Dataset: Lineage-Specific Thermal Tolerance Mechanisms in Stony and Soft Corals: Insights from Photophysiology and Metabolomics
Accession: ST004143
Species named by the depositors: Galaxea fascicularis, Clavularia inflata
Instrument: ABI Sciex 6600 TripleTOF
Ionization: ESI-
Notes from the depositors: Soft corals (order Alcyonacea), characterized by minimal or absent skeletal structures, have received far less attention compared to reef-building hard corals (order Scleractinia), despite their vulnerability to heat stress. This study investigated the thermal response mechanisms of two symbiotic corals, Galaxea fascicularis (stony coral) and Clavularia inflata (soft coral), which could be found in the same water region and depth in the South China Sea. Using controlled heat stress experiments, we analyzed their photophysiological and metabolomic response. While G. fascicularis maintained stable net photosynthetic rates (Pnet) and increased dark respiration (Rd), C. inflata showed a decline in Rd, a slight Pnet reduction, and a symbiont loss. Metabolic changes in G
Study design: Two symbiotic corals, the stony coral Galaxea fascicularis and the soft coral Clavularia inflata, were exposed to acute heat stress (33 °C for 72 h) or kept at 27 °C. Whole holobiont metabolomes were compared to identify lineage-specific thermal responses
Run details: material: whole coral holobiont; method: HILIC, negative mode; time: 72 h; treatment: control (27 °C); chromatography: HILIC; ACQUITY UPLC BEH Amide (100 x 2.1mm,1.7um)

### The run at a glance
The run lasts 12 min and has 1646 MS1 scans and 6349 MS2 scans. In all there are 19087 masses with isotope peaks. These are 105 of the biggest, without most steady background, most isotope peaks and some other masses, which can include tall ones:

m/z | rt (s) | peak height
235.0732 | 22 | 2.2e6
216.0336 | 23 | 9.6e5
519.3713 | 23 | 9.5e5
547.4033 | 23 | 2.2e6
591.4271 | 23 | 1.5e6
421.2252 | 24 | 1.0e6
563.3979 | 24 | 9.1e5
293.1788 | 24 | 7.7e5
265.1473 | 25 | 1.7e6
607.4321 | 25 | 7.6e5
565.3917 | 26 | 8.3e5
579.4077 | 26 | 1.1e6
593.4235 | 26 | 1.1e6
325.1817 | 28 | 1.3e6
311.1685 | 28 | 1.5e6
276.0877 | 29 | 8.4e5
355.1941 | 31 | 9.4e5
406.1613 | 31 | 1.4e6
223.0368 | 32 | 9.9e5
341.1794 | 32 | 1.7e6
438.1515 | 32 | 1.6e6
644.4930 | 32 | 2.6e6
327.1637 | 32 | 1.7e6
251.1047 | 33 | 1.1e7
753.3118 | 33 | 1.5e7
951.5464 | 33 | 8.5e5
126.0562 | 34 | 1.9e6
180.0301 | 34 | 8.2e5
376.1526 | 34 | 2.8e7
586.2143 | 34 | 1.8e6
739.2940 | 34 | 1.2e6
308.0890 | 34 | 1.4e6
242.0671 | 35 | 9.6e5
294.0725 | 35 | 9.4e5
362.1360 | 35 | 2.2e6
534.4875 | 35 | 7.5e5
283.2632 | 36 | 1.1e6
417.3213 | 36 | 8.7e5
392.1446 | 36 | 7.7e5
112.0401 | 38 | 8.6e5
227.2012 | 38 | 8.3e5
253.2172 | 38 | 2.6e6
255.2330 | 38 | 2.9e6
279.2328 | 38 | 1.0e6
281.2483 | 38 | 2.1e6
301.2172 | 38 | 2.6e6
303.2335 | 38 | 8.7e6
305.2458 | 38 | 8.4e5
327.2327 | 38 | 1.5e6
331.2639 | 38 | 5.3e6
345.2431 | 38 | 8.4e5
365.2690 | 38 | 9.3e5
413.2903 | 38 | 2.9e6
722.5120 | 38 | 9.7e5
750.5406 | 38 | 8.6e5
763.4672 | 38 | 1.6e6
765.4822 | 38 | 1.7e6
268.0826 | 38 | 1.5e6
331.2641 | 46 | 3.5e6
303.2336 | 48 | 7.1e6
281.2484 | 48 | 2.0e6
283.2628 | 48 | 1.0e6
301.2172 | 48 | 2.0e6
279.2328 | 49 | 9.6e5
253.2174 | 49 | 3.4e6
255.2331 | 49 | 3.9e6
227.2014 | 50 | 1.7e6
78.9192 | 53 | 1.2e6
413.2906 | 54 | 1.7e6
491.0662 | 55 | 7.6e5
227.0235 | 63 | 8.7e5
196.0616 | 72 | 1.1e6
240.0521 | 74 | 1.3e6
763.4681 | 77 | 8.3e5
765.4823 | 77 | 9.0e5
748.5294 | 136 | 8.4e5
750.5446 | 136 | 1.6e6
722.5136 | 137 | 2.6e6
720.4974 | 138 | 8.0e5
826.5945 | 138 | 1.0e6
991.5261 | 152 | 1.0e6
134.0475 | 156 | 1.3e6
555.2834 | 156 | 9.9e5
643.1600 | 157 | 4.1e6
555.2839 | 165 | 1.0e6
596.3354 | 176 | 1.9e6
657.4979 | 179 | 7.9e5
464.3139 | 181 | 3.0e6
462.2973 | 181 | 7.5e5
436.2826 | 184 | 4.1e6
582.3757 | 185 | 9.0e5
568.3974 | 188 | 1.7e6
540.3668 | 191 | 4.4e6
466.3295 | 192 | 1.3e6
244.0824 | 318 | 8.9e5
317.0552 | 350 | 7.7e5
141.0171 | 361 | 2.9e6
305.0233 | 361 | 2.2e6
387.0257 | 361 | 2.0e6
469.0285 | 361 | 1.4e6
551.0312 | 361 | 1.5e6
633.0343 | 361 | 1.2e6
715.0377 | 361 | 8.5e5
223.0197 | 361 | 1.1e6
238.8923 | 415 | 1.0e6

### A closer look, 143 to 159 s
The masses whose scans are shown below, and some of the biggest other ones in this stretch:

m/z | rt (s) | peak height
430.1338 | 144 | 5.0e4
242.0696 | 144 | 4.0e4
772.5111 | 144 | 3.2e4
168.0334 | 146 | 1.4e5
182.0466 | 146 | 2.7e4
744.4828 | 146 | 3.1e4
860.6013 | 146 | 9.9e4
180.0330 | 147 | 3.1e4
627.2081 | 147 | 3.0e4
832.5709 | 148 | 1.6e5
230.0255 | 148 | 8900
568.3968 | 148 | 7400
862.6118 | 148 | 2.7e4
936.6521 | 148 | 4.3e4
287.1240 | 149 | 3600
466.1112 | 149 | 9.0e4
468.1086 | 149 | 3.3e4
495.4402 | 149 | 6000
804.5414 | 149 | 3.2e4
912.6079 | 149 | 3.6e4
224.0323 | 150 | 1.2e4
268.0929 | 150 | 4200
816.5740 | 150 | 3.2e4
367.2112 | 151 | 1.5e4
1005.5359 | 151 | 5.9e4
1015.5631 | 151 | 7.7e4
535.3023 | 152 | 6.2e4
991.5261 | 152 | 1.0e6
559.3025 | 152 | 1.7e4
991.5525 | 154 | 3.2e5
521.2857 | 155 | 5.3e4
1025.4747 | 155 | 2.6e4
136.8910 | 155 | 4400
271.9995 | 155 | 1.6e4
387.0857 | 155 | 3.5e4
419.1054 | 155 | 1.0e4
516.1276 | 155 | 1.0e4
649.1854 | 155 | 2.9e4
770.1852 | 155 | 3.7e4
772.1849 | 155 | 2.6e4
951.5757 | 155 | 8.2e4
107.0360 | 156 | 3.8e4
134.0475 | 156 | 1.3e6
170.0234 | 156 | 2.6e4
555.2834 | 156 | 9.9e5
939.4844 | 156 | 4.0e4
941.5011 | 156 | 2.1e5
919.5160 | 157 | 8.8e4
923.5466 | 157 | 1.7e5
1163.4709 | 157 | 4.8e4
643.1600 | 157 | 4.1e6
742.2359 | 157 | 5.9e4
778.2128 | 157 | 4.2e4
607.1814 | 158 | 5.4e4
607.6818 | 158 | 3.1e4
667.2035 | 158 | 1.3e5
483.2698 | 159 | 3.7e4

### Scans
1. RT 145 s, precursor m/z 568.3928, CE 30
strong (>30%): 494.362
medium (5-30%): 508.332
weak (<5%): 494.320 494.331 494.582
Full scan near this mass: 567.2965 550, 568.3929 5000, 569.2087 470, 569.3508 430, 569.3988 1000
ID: Likely formula C26H56NO6P ([M+CH3COO]-, ion C28H59NO8P-). (p = 0.76) Class: Glycerophospholipids. This scan alone may not settle the call.

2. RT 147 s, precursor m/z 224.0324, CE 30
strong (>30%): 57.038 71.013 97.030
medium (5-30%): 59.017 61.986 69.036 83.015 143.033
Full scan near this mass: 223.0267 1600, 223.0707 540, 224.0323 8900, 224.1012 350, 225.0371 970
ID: Assigned ions: 97.030 C5H5O2-, 83.015 C4H3O2-, 71.013 C3H3O2-, 69.036 C4H5O-. Ion formula probably C7H11ClNO5-. (p = 0.71).
Possible structures for C7H11NO5 [M+Cl]- (probability): 0.16 N#CC1(O)CC(O)C(O)C(O)C1O (in silico); 0.84 something else

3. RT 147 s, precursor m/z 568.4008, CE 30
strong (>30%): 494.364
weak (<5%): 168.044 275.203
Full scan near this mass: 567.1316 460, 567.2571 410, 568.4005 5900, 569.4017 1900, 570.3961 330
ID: Likely formula C26H56NO6P ([M+CH3COO]-, ion C28H59NO8P-). (p = 0.76) Class: Glycerophospholipids. This scan alone may not settle the call.

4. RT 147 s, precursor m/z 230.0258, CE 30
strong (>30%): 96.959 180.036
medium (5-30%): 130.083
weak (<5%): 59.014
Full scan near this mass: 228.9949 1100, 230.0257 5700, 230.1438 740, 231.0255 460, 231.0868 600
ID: Ion formula probably C6H13ClNO4S-. Another ion of the same compound would help confirm this. (p = 0.53)

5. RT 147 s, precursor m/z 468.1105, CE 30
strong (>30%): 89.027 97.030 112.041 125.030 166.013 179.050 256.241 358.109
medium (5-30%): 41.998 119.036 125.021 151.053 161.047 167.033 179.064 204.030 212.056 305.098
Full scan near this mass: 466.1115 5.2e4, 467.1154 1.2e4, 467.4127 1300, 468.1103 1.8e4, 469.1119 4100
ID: By mass alone: 112.041 C5H6NO2-. Candidate ion formulas, none certain: C16H26N3O9S2- 0.08. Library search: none.

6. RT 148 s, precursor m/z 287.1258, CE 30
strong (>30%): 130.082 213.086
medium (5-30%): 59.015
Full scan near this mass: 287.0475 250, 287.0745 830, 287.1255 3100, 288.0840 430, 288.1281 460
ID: Ion formula probably C12H19N2O6-. (p = 0.84) Class: Carboxylic acids and derivatives. This scan alone may not settle the call.

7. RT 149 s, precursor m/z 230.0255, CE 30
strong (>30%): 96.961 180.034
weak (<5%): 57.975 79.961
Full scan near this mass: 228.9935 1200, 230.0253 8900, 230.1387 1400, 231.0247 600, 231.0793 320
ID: Ion formula probably C6H13ClNO4S-. Another ion of the same compound would help confirm this. (p = 0.54)

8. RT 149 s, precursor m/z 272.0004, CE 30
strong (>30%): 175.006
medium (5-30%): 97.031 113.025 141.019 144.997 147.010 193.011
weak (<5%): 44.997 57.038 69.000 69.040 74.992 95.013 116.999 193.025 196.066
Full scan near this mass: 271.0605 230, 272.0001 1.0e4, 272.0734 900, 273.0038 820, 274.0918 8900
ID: By mass alone: 113.025 C5H5O3-, 97.031 C5H5O2-. Candidate ion formulas, none certain: C8H6N3O6S- 0.15. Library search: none.

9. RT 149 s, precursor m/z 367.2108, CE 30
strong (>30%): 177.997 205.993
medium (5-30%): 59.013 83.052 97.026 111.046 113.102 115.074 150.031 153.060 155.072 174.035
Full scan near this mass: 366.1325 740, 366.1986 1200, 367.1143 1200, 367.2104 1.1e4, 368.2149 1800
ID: Ion formula probably C20H31O6-. This scan alone may not settle the call. Much of the strong signal is not assigned to this ion.

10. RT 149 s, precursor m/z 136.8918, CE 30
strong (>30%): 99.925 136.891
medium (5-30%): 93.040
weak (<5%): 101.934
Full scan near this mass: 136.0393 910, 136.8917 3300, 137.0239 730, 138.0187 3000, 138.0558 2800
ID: Likely inorganic or metal-containing ion. (p = 0.80)

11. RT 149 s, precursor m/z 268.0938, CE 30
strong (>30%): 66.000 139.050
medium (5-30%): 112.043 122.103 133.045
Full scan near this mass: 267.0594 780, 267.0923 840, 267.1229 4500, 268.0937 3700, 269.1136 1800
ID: Precursor loses C5H7NO3 to 139.050. Likely formula C11H15N3O5 ([M-H]-, ion C11H14N3O5-). (p = 0.82) Class: Carboxylic acids and derivatives. This scan alone may not settle the call.

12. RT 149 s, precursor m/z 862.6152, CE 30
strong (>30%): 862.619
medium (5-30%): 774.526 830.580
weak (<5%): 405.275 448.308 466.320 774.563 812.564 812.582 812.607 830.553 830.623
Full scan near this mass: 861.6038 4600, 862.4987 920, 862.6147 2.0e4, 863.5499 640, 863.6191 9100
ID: Ion formula probably C46H89NO11P-. Another ion of the same compound would help confirm this. (p = 0.50)

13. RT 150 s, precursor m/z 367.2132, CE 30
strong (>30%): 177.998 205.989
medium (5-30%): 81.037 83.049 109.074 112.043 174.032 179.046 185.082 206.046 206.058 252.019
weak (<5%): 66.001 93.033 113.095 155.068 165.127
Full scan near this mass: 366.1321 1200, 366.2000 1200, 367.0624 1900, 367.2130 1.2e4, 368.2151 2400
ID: Ion formula probably C20H31O6-. This scan alone may not settle the call. Much of the strong signal is not assigned to this ion.

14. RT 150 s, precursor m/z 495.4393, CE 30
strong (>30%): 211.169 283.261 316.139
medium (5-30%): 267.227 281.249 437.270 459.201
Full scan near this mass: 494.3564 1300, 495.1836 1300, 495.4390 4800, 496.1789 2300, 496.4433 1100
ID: Ion formula probably C31H59O4-. (p = 0.63)

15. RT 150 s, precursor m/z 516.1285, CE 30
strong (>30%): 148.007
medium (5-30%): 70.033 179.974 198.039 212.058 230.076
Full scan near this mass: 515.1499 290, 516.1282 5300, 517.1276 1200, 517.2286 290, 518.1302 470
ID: Candidate ion formulas, none certain: C20H26N3O11S- 0.21. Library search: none.

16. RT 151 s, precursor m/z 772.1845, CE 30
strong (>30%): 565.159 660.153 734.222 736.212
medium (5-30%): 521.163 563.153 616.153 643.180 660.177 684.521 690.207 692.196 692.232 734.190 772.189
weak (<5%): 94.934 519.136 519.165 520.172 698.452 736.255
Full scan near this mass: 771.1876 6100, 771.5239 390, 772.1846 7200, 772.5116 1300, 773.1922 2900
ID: Precursor loses HCl to 736.212, SO3 to 692.232. No confident formula. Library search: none.

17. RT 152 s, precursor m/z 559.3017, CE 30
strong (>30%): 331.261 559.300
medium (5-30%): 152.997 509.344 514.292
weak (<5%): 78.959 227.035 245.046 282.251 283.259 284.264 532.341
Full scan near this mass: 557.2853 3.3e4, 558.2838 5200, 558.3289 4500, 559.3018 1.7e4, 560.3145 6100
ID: lysophosphatidylglycerol; LPG 22:4; C28H49O9P; [M-H]-.

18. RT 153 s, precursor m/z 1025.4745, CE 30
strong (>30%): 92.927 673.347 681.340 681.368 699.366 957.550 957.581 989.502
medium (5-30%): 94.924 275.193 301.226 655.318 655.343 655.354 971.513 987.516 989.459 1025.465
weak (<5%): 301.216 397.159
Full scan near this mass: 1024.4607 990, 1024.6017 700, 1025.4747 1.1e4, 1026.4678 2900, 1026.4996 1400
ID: Precursor loses HCl to 989.502, 2 H2O to 989.459. No confident formula. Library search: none.

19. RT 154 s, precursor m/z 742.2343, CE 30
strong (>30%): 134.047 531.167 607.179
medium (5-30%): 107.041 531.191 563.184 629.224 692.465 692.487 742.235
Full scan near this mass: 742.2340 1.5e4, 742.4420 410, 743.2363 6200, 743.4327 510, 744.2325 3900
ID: Candidate ion formulas, none certain: C36H40NO16- 0.33. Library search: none.

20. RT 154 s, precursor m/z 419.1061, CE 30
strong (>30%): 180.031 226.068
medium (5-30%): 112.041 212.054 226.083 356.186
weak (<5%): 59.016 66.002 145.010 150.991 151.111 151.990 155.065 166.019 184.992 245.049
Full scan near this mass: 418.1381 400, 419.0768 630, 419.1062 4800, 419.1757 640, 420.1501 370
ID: By mass alone: 112.041 C5H6NO2-. Candidate ion formulas, none certain: C23H19N2O4S- 0.13. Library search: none.

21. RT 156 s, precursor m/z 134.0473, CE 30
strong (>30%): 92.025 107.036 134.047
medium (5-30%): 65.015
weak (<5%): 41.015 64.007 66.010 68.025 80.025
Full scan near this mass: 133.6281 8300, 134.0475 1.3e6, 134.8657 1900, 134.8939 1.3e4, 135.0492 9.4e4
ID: Level 2: Adenine | C5H5N5 | [M-H]- | Nc1ncnc2nc[nH]c12. Compound class: Imidazopyrimidines.

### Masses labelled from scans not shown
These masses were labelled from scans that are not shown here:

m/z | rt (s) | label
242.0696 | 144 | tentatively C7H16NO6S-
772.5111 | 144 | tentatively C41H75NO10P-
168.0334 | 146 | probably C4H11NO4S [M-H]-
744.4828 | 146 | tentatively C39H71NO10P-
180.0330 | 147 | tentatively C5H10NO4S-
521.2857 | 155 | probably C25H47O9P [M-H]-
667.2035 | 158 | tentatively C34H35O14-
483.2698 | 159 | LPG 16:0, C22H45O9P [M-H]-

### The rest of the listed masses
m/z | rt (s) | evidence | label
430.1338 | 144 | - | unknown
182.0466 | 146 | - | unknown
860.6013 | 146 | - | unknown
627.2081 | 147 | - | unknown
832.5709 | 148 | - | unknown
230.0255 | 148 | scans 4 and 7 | tentatively C6H13ClNO4S-
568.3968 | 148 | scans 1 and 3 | probably C26H56NO6P [M+CH3COO]-
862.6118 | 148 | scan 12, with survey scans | probably an isotope peak of 860.6013, and not the ion that its scan alone suggests
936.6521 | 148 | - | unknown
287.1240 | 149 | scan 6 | tentatively C12H19N2O6-
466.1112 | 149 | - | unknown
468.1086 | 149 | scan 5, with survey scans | probably an isotope peak of 466.1112
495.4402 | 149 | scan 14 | tentatively C31H59O4-
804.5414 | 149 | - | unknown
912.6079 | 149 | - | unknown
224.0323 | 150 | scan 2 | tentatively C7H11ClNO5-
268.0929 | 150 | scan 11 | probably C11H15N3O5 [M-H]-
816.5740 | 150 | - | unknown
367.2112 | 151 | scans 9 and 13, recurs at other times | tentatively C20H31O6- (the spectrum may be mixed) (perhaps background, or a peak's tail)
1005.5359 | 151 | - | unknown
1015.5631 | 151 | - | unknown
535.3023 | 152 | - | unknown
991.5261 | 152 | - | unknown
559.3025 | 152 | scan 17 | LPG 22:4, C28H49O9P [M-H]-
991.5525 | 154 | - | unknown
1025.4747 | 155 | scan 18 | unknown
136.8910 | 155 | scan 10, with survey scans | probably an isotope peak of 134.8916
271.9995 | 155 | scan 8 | unknown
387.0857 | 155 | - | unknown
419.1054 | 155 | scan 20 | unknown
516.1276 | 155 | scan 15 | unknown
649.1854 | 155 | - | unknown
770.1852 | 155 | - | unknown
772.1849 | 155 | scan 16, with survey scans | probably an isotope peak of 770.1852
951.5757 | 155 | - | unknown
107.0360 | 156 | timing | probably an in-source fragment of the molecule that gives 134.0475 (putatively Adenine)
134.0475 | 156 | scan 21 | putatively Adenine, C5H5N5 [M-H]-
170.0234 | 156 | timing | probably [M+Cl]- of the molecule that gives 134.0475 (putatively Adenine)
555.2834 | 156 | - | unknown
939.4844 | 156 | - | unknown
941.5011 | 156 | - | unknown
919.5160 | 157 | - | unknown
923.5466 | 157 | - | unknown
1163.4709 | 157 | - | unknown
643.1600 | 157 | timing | probably [M+Cl]- of the molecule that gives 667.2035 (tentatively C32H32O12)
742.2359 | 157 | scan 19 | unknown
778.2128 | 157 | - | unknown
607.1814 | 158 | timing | probably [M-H]- of the molecule that gives 667.2035 (tentatively C32H32O12)
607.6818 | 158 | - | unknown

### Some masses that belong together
- At 156 s, 3 masses probably come from one molecule, putatively Adenine (C5H5N5): 134.0475 [M-H]-, 170.0234 [M+Cl]- and 107.0360 fragment.
- At 158 s, 3 masses probably come from one molecule, C32H32O12: 667.2035 [M+CH3COO]-, 607.1814 [M-H]- and 643.1600 [M+Cl]-.